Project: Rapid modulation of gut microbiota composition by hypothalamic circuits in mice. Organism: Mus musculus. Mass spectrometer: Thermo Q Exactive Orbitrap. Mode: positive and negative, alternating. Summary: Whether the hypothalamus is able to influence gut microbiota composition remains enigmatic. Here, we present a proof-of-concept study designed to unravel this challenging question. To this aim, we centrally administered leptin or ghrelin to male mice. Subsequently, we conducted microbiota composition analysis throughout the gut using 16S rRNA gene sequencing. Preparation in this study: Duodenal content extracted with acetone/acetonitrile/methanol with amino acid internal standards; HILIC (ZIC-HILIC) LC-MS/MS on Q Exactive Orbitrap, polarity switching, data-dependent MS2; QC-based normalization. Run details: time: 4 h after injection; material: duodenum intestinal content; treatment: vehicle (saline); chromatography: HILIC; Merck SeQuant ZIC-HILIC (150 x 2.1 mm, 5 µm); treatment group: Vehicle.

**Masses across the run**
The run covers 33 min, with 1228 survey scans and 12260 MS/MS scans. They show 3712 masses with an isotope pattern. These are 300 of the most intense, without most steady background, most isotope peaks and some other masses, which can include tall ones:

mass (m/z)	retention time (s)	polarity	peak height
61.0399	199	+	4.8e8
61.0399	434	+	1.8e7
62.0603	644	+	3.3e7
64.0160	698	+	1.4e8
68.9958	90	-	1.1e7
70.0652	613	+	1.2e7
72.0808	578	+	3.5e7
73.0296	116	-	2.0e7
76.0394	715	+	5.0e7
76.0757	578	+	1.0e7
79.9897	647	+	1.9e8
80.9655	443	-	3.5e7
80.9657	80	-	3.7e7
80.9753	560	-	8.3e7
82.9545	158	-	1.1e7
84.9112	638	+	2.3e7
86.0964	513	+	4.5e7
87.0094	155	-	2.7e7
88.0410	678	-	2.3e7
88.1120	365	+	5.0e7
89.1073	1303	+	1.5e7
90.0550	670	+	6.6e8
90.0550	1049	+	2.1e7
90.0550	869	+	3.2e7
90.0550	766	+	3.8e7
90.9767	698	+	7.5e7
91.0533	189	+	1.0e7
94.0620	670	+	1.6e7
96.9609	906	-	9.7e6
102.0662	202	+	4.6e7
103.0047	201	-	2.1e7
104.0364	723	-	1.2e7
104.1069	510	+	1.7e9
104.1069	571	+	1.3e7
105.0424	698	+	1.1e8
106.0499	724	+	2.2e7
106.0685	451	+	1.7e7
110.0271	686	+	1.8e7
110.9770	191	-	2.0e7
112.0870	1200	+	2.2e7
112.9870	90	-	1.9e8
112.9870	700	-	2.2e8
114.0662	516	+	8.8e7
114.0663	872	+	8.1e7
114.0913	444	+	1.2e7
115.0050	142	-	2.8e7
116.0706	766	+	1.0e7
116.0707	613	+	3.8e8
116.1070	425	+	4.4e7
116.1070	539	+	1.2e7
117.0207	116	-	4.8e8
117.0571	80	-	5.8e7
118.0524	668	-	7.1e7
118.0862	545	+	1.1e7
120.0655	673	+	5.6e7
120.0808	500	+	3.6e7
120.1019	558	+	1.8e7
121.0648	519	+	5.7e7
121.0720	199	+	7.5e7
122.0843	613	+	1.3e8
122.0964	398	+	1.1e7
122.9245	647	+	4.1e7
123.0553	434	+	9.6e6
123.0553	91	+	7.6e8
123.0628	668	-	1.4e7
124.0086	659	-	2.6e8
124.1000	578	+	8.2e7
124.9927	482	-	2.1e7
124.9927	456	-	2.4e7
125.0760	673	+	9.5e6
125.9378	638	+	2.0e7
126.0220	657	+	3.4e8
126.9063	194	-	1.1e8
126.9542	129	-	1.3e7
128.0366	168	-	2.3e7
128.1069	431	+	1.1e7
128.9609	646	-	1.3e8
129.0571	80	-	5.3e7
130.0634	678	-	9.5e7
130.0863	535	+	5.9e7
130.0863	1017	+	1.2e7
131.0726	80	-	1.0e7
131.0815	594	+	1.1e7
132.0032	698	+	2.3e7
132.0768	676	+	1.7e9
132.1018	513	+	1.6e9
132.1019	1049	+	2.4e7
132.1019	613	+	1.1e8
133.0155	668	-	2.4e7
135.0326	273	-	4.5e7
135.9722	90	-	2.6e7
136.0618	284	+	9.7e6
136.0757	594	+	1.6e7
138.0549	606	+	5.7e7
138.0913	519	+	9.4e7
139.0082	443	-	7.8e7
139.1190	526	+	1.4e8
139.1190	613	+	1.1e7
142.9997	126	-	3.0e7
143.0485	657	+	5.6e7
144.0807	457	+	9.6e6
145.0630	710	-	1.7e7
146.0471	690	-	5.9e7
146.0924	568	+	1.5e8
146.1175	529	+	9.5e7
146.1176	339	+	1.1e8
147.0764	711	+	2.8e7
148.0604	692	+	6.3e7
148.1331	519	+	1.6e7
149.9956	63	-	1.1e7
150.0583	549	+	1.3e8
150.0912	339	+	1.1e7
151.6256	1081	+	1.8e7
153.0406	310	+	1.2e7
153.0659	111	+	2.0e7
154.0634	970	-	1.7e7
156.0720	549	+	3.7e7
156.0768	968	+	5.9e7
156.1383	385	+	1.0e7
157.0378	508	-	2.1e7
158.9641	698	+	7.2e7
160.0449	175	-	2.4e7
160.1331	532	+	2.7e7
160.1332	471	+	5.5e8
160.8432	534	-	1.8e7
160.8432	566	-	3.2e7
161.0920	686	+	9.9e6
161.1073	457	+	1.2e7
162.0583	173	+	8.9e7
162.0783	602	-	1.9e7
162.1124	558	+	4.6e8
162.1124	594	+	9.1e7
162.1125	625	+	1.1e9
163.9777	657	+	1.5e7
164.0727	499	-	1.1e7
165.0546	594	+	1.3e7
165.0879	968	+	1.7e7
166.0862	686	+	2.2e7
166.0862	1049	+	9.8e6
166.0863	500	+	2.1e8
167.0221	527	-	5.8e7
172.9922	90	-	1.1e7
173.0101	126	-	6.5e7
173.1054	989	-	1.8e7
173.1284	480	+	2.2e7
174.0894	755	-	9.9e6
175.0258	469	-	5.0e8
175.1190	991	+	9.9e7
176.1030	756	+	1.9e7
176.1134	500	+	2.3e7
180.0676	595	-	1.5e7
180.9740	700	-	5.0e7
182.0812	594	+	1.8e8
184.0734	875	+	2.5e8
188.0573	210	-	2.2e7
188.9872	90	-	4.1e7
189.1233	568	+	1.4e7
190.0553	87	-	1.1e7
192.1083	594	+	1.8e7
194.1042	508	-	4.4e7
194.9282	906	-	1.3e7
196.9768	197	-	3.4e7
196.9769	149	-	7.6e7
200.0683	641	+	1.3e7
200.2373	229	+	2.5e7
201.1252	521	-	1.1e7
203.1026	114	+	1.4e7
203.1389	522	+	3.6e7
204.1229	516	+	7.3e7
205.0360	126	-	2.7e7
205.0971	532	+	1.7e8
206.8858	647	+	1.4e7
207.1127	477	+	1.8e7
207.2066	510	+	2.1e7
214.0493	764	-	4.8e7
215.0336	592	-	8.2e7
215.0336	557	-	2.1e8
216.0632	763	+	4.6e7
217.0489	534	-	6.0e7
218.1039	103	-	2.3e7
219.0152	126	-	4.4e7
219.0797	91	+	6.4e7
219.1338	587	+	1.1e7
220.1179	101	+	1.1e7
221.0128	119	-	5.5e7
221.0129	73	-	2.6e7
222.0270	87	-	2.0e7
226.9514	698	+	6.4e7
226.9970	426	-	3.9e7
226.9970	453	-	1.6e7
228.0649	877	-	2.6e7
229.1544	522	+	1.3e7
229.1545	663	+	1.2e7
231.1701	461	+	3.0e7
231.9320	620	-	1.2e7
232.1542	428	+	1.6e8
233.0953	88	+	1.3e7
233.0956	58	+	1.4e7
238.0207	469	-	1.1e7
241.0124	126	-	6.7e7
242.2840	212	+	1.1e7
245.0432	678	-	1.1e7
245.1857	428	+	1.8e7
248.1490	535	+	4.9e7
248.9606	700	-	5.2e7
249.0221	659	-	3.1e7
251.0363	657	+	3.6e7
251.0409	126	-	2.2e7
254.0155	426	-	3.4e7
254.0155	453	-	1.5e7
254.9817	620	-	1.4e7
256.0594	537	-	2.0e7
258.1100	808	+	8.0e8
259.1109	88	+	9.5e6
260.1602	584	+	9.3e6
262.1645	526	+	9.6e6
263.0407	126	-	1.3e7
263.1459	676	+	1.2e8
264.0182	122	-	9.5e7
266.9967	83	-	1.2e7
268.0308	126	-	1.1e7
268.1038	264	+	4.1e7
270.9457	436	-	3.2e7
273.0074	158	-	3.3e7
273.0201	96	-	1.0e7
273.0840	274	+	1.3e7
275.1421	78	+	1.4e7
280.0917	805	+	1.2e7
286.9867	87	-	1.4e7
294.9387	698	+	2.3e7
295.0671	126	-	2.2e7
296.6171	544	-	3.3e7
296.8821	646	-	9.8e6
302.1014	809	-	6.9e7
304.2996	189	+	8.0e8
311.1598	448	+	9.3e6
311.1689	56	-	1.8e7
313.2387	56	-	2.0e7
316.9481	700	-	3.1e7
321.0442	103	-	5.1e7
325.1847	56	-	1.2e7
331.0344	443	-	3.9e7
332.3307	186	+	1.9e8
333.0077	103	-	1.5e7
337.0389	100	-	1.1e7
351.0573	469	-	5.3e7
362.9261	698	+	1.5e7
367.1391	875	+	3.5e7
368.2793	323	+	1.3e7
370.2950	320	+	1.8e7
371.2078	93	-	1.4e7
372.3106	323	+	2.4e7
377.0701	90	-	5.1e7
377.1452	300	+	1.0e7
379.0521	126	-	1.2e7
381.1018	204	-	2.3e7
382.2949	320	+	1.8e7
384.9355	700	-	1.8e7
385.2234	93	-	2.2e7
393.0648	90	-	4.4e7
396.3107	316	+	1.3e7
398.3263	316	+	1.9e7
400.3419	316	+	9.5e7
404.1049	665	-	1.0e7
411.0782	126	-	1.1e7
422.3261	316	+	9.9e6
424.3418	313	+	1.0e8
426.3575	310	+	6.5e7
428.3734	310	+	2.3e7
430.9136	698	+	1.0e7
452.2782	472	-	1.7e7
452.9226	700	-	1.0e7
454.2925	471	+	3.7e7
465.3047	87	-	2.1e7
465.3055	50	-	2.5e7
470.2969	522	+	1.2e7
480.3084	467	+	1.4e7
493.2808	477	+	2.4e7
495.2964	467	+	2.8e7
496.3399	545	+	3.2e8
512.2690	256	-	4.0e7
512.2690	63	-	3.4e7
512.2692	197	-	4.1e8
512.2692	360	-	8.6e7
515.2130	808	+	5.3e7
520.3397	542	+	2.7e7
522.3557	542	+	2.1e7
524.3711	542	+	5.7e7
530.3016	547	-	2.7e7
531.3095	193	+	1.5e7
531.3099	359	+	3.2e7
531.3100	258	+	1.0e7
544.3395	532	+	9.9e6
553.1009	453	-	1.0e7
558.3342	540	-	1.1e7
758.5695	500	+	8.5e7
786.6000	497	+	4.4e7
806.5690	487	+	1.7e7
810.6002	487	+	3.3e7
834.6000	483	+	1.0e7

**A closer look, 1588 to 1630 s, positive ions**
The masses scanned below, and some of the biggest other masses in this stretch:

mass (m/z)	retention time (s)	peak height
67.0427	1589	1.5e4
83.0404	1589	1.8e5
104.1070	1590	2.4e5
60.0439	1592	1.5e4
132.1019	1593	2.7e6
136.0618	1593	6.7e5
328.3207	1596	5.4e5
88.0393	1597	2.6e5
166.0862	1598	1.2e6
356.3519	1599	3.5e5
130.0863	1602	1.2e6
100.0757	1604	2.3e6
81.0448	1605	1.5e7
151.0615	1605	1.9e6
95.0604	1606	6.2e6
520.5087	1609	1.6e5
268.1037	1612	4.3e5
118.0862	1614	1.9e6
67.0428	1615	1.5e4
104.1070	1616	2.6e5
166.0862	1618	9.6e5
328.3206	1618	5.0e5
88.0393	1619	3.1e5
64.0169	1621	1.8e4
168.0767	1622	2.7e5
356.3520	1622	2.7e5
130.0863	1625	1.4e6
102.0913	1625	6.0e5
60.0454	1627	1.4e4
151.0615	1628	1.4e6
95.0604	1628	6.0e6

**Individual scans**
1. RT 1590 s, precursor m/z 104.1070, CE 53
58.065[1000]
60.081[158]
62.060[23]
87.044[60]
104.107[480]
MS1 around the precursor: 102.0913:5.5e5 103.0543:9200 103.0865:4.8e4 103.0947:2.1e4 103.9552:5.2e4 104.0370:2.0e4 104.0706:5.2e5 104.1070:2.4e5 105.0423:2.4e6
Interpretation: Ion formula C5H14NO+; adduct and structure open. Likely class: Organonitrogen compounds.
Annotated peaks: m/z 58.065 C3H8N+; m/z 60.081 C3H10N+; m/z 104.107 C5H14NO+ (precursor)

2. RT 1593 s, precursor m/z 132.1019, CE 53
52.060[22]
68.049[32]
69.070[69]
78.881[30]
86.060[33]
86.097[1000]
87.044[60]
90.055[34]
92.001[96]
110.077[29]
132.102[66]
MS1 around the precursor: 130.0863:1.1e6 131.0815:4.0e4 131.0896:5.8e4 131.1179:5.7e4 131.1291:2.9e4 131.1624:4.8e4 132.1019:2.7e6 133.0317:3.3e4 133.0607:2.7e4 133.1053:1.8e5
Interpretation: Ion C6H14NO2+, likely [M+H]+ of C6H13NO2; structure open. Likely class: Carboxylic acids and derivatives.
Structure candidates for C6H13NO2 [M+H]+, most likely first: 2-(propylamino)propanoic acid, CCCNC(C)C(=O)O (10%); Leucine, CC(C)CC(N)C(=O)O (9%); none of these (81%)
Annotated peaks: m/z 69.070 C5H9+; m/z 86.097 C5H12N+; m/z 87.044 C4H7O2+; m/z 132.102 C6H14NO2+ (precursor)

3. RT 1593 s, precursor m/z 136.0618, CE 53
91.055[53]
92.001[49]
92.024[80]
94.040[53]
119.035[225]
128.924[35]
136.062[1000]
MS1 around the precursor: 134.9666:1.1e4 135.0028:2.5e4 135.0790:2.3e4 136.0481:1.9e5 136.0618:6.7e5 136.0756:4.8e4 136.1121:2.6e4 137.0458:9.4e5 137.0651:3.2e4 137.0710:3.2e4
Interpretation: Ion formula C5H6N5+; adduct and structure open. Likely class: Imidazopyrimidines.
Annotated peaks: m/z 92.024 C4H2N3+; m/z 94.040 C4H4N3+; m/z 119.035 C5H3N4+; m/z 136.062 C5H6N5+ (precursor)

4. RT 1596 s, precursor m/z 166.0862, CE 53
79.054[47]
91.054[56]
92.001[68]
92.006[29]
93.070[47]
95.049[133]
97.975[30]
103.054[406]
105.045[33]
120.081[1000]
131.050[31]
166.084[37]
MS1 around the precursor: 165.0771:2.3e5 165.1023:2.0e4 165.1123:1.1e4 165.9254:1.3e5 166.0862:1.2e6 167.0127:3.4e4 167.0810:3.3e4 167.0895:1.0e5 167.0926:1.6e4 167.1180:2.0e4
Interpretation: Putatively Phenylalanine (C9H11NO2, [M+H]+): NC(Cc1ccccc1)C(=O)O. Class: Carboxylic acids and derivatives.
Annotated peaks: m/z 79.054 C6H7+ from *c1ccccc1; m/z 91.054 C7H7+ benzyl/tropylium; m/z 93.070 C7H9+ from *Cc1ccccc1; m/z 95.049 C6H7O+; m/z 103.054 C8H7+; m/z 120.081 C8H10N+ phenylalanine immonium

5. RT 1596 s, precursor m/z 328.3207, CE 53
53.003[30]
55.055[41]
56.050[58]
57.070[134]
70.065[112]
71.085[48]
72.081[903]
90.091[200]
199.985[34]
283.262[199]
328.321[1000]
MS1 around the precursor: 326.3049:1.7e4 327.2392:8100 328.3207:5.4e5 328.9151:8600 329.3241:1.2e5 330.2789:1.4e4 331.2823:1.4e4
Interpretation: Ion C20H42NO2+, likely [M+H]+ of C20H41NO2; structure open. Likely class: Fatty Acyls.
Structure candidates for C20H41NO2 [M+H]+, most likely first: 2-(dimethylamino)ethyl hexadecanoate, CCCCCCCCCCCCCCCC(=O)OCCN(C)C (16%); 1-(dimethylamino)ethyl hexadecanoate, CCCCCCCCCCCCCCCC(=O)OC(C)N(C)C (9%); none of these (75%)
Annotated peaks: m/z 55.055 C4H7+; m/z 56.050 C3H6N+; m/z 57.070 C4H9+; m/z 70.065 C4H8N+; m/z 71.085 C5H11+; m/z 72.081 C4H10N+; m/z 90.091 C4H12NO+; m/z 328.321 C20H42NO2+ (precursor)

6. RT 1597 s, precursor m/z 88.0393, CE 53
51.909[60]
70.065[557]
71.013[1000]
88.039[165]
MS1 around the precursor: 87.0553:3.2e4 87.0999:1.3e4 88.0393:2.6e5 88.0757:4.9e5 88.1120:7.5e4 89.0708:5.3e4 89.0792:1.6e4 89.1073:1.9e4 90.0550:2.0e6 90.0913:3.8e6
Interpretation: Ion formula C3H6NO2+; adduct and structure open.
Annotated peaks: m/z 71.013 C3H3O2+; m/z 88.039 C3H6NO2+ (precursor)

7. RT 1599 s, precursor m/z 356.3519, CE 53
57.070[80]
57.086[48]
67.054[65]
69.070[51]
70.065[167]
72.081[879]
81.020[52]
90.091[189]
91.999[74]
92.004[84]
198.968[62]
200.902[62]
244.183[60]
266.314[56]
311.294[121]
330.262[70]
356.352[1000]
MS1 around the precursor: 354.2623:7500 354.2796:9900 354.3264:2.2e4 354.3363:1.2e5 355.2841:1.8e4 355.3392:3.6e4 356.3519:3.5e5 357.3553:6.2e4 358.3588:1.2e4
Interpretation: Ion C22H46NO2+, likely [M+H]+ of C22H45NO2; structure open. Likely class: Fatty Acyls.
Structure candidates for C22H45NO2 [M+H]+, most likely first: 2-(dimethylamino)ethyl octadecanoate, CCCCCCCCCCCCCCCCCC(=O)OCCN(C)C (28%); 1-(dimethylamino)ethyl octadecanoate, CCCCCCCCCCCCCCCCCC(=O)OC(C)N(C)C (4%); none of these (68%)
Annotated peaks: m/z 57.070 C4H9+; m/z 67.054 C5H7+; m/z 69.070 C5H9+; m/z 70.065 C4H8N+; m/z 72.081 C4H10N+; m/z 90.091 C4H12NO+; m/z 311.294 C20H39O2+; m/z 356.352 C22H46NO2+ (precursor)

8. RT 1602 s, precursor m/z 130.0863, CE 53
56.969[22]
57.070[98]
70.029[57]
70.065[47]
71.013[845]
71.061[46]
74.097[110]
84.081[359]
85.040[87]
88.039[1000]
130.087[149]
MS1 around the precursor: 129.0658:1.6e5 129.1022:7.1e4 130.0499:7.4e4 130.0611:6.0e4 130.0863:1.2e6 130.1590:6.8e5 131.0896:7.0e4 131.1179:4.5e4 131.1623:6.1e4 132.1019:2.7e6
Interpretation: Ion formula C6H12NO2+; adduct and structure open.
Annotated peaks: m/z 57.070 C4H9+; m/z 70.029 C3H4NO+; m/z 70.065 C4H8N+; m/z 71.013 C3H3O2+; m/z 74.097 C4H12N+; m/z 84.081 C5H10N+; m/z 88.039 C3H6NO2+; m/z 130.087 C6H12NO2+ (precursor)

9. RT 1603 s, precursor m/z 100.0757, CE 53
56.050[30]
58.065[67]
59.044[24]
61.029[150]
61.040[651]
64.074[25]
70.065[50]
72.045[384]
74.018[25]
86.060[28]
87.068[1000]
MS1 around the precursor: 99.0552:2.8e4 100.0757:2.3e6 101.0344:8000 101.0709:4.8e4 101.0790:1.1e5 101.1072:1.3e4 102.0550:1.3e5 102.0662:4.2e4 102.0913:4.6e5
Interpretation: Ion formula C5H10NO+; adduct and structure open.
Annotated peaks: m/z 58.065 C3H8N+; m/z 70.065 C4H8N+; m/z 72.045 C3H6NO+

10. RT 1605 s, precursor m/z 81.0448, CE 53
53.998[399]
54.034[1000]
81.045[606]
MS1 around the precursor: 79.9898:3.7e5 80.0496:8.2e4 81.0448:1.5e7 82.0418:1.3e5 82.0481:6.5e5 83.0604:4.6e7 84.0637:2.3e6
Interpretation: Ion C4H5N2+, likely [M+H]+ of C4H4N2; structure open.
Annotated peaks: m/z 54.034 C3H4N+; m/z 81.045 C4H5N2+ (precursor)

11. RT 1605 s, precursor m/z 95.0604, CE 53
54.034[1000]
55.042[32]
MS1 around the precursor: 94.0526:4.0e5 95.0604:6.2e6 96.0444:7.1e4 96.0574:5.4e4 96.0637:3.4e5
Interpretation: Ion formula C5H7N2+; adduct and structure open.
Annotated peaks: m/z 54.034 C3H4N+

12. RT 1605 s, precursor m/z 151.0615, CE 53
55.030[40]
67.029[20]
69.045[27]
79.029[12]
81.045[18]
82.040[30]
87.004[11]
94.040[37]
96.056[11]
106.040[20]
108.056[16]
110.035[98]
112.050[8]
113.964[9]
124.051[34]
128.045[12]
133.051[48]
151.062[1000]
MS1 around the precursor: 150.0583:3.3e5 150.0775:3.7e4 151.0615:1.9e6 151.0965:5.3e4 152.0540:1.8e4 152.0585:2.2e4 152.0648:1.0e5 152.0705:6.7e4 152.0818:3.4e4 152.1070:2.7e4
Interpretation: Ion formula C6H7N4O+; adduct and structure open. Likely class: Imidazopyrimidines.
Annotated peaks: m/z 55.030 C2H3N2+; m/z 67.029 C3H3N2+; m/z 69.045 C3H5N2+; m/z 79.029 C4H3N2+; m/z 81.045 C4H5N2+; m/z 82.040 C3H4N3+; m/z 94.040 C4H4N3+; m/z 96.056 C4H6N3+; m/z 106.040 C5H4N3+; m/z 108.056 C5H6N3+; m/z 110.035 C4H4N3O+; m/z 112.050 C4H6N3O+; m/z 124.051 C5H6N3O+; m/z 133.051 C6H5N4+; m/z 151.062 C6H7N4O+ (precursor)

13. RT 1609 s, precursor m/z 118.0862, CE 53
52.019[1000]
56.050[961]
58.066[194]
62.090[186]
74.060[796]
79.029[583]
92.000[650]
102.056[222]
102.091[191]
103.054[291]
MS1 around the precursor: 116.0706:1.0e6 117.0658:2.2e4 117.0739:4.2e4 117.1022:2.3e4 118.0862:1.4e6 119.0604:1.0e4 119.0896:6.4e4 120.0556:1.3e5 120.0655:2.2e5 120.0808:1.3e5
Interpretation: Ion formula C5H12NO2+; adduct and structure open.
Annotated peaks: m/z 52.019 C3H2N+; m/z 56.050 C3H6N+; m/z 58.066 C3H8N+; m/z 74.060 C3H8NO+; m/z 102.056 C4H8NO2+

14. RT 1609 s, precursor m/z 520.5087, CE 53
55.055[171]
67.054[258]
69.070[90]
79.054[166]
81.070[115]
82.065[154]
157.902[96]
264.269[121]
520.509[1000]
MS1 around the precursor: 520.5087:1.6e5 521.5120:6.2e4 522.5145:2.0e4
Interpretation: The fragments point to ceramide: Cer 18:1;O2/16:0, C34H67NO3, [M+H-H2O]+.
Annotated peaks: m/z 55.055 C4H7+; m/z 67.054 C5H7+; m/z 69.070 C5H9+; m/z 79.054 C6H7+; m/z 81.070 C6H9+; m/z 82.065 C5H8N+; m/z 264.269 C18H34N+; m/z 520.509 C34H66NO2+ (precursor)

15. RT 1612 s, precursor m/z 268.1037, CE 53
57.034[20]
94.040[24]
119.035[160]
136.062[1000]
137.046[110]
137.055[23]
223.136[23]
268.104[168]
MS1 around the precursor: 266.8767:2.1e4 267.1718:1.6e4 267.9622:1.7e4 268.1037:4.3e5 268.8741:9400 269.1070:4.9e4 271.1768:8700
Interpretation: Level 2: Adenosine | C10H13N5O4 | [M+H]+ | Nc1ncnc2c1ncn2C1OC(CO)C(O)C1O. Compound class: Purine nucleosides.
Annotated peaks: m/z 57.034 C3H5O+; m/z 94.040 C4H4N3+; m/z 119.035 C5H3N4+; m/z 136.062 C5H6N5+ protonated adenine; m/z 137.046 C5H5N4O+; m/z 268.104 C10H14N5O4+ (precursor)

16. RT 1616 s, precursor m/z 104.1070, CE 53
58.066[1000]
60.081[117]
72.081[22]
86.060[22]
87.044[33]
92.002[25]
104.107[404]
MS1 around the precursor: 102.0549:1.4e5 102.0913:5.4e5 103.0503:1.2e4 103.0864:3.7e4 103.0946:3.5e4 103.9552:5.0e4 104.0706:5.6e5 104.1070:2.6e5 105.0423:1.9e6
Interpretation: Ion formula C5H14NO+; adduct and structure open. Likely class: Organonitrogen compounds.
Annotated peaks: m/z 58.066 C3H8N+; m/z 60.081 C3H10N+; m/z 104.107 C5H14NO+ (precursor)

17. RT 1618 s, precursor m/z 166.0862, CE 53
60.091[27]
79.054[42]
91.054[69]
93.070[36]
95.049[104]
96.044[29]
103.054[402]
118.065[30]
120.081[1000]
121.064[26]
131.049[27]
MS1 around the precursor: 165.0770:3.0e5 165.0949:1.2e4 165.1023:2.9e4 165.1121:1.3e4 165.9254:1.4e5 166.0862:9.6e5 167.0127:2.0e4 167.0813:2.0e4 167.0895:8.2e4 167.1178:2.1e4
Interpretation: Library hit: Phenylalanine; C9H11NO2; [M+H]+; NC(Cc1ccccc1)C(=O)O. Class: Carboxylic acids and derivatives.
Annotated peaks: m/z 79.054 C6H7+ from *c1ccccc1; m/z 91.054 C7H7+ benzyl/tropylium; m/z 93.070 C7H9+ from *Cc1ccccc1; m/z 95.049 C6H7O+; m/z 103.054 C8H7+; m/z 118.065 C8H8N+; m/z 120.081 C8H10N+ phenylalanine immonium

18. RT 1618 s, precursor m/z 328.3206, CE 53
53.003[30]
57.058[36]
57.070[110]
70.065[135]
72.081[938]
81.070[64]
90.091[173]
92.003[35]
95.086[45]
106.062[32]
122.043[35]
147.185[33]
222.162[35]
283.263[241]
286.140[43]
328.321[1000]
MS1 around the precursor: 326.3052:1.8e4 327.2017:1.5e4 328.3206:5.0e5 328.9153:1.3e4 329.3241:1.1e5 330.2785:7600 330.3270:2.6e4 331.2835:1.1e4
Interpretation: Ion C20H42NO2+, likely [M+H]+ of C20H41NO2; structure open. Likely class: Fatty Acyls.
Structure candidates for C20H41NO2 [M+H]+, most likely first: 2-(dimethylamino)ethyl hexadecanoate, CCCCCCCCCCCCCCCC(=O)OCCN(C)C (16%); 1-(dimethylamino)ethyl hexadecanoate, CCCCCCCCCCCCCCCC(=O)OC(C)N(C)C (9%); none of these (75%)
Annotated peaks: m/z 57.070 C4H9+; m/z 70.065 C4H8N+; m/z 72.081 C4H10N+; m/z 81.070 C6H9+; m/z 90.091 C4H12NO+; m/z 95.086 C7H11+; m/z 283.263 C18H35O2+; m/z 328.321 C20H42NO2+ (precursor)

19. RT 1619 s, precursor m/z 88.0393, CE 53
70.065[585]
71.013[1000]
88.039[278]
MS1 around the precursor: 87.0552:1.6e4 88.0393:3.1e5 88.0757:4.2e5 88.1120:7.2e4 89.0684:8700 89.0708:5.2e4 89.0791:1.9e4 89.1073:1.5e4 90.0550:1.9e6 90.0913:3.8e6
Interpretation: Ion formula C3H6NO2+; adduct and structure open.
Annotated peaks: m/z 71.013 C3H3O2+; m/z 88.039 C3H6NO2+ (precursor)

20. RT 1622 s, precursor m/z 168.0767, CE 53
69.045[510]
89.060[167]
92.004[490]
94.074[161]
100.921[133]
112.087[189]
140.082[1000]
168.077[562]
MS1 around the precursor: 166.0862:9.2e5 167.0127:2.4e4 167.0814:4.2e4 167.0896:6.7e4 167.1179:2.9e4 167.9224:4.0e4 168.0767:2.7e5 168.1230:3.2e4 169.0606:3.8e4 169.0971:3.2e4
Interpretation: Ion formula C7H10N3O2+; adduct and structure open.
Annotated peaks: m/z 69.045 C3H5N2+; m/z 112.087 C5H10N3+; m/z 140.082 C6H10N3O+; m/z 168.077 C7H10N3O2+ (precursor)

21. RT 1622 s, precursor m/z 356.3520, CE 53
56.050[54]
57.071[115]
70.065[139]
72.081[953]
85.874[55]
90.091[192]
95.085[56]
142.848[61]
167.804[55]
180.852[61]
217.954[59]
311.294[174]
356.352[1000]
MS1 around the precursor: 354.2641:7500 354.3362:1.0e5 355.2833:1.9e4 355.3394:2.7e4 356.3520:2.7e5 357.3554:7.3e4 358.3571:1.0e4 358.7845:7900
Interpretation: Ion C22H46NO2+, likely [M+H]+ of C22H45NO2; structure open. Likely class: Fatty Acyls.
Structure candidates for C22H45NO2 [M+H]+, most likely first: 2-(dimethylamino)ethyl octadecanoate, CCCCCCCCCCCCCCCCCC(=O)OCCN(C)C (28%); 1-(dimethylamino)ethyl octadecanoate, CCCCCCCCCCCCCCCCCC(=O)OC(C)N(C)C (4%); none of these (68%)
Annotated peaks: m/z 56.050 C3H6N+; m/z 57.071 C4H9+; m/z 70.065 C4H8N+; m/z 72.081 C4H10N+; m/z 90.091 C4H12NO+; m/z 95.085 C7H11+; m/z 356.352 C22H46NO2+ (precursor)

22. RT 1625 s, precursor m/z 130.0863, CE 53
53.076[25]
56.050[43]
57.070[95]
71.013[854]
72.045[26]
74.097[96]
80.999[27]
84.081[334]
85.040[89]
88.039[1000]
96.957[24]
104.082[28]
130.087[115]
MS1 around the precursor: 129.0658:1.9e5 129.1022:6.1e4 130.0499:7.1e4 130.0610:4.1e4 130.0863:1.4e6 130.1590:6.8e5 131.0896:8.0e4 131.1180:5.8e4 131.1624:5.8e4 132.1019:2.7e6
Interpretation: Ion formula C6H12NO2+; adduct and structure open.
Annotated peaks: m/z 56.050 C3H6N+; m/z 57.070 C4H9+; m/z 71.013 C3H3O2+; m/z 74.097 C4H12N+; m/z 84.081 C5H10N+; m/z 88.039 C3H6NO2+; m/z 130.087 C6H12NO2+ (precursor)

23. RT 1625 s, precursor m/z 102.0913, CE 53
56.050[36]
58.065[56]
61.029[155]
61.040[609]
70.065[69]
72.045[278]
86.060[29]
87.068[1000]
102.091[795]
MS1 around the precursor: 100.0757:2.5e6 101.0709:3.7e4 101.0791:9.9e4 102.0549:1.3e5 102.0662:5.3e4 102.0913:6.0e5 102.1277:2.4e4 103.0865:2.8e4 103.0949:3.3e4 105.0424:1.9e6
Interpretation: Ion formula C5H12NO+; adduct and structure open.
Annotated peaks: m/z 58.065 C3H8N+; m/z 70.065 C4H8N+; m/z 72.045 C3H6NO+; m/z 102.091 C5H12NO+ (precursor)

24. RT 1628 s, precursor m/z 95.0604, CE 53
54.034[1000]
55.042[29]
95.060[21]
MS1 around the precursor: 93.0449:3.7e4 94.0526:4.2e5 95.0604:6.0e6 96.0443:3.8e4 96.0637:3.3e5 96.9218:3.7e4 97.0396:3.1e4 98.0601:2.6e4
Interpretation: Ion formula C5H7N2+; adduct and structure open. May be an in-source fragment.
Annotated peaks: m/z 54.034 C3H4N+; m/z 95.060 C5H7N2+ (precursor)

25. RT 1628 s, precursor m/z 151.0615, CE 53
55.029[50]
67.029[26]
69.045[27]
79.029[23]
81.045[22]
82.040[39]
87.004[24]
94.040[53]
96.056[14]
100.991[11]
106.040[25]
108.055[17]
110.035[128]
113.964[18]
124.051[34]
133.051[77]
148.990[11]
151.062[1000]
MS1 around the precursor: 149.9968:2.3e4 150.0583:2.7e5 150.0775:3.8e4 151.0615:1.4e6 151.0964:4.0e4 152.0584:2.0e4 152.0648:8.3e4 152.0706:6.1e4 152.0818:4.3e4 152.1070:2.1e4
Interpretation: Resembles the [M+H]+ spectrum of Hypoxanthine (O=c1[nH]cnc2[nH]cnc12, m/z 137.0458); the precursor differs by +CH2. (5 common, 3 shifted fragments) Likely C6H6N4O, observed as [M+H]+. The formula is firmer than the structure.
Annotated peaks: m/z 55.029 C2H3N2+; m/z 67.029 C3H3N2+; m/z 69.045 C3H5N2+; m/z 79.029 C4H3N2+; m/z 81.045 C4H5N2+; m/z 82.040 C3H4N3+; m/z 94.040 C4H4N3+; m/z 96.056 C4H6N3+; m/z 106.040 C5H4N3+; m/z 108.055 C5H6N3+; m/z 110.035 C4H4N3O+; m/z 124.051 C5H6N3O+; m/z 133.051 C6H5N4+; m/z 151.062 C6H7N4O+ (precursor)

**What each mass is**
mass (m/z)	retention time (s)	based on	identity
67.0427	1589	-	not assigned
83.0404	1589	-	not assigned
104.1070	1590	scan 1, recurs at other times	C5H14NO+ (perhaps background, or a peak's tail)
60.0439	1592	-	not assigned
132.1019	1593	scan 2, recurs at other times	probably C6H13NO2 [M+H]+ (perhaps background, or a peak's tail)
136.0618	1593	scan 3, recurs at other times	C5H6N5+ (perhaps background, or a peak's tail)
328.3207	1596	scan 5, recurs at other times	probably C20H41NO2 [M+H]+ (perhaps background, or a peak's tail)
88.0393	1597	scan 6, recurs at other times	C3H6NO2+ (perhaps background, or a peak's tail)
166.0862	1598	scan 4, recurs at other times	putatively Phenylalanine, C9H11NO2 [M+H]+ (perhaps background, or a peak's tail)
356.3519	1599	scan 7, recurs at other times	probably C22H45NO2 [M+H]+ (perhaps background, or a peak's tail)
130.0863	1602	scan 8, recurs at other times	C6H12NO2+ (perhaps background, or a peak's tail)
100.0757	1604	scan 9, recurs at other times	C5H10NO+ (perhaps background, or a peak's tail)
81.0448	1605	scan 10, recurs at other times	probably C4H4N2 [M+H]+ (perhaps background, or a peak's tail)
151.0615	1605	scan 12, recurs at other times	C6H7N4O+ (perhaps background, or a peak's tail)
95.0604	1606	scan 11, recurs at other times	C5H7N2+ (perhaps background, or a peak's tail)
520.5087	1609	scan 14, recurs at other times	Cer 18:1;O2/16:0, C34H67NO3 [M+H-H2O]+ (perhaps background, or a peak's tail)
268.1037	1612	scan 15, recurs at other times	putatively Adenosine, C10H13N5O4 [M+H]+ (perhaps background, or a peak's tail)
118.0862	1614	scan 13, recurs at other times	C5H12NO2+ (perhaps background, or a peak's tail)
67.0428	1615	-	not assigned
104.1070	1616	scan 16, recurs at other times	C5H14NO+ (perhaps background, or a peak's tail)
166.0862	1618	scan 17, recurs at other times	putatively Phenylalanine, C9H11NO2 [M+H]+ (perhaps background, or a peak's tail)
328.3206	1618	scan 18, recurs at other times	probably C20H41NO2 [M+H]+ (perhaps background, or a peak's tail)
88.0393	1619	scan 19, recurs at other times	C3H6NO2+ (perhaps background, or a peak's tail)
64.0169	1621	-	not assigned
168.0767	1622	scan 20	C7H10N3O2+
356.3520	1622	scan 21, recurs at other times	probably C22H45NO2 [M+H]+ (perhaps background, or a peak's tail)
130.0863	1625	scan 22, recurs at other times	C6H12NO2+ (perhaps background, or a peak's tail)
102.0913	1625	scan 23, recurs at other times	C5H12NO+ (perhaps background, or a peak's tail)
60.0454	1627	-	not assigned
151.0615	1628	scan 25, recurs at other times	probably C6H6N4O [M+H]+ (perhaps background, or a peak's tail)
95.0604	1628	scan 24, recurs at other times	C5H7N2+ (perhaps background, or a peak's tail)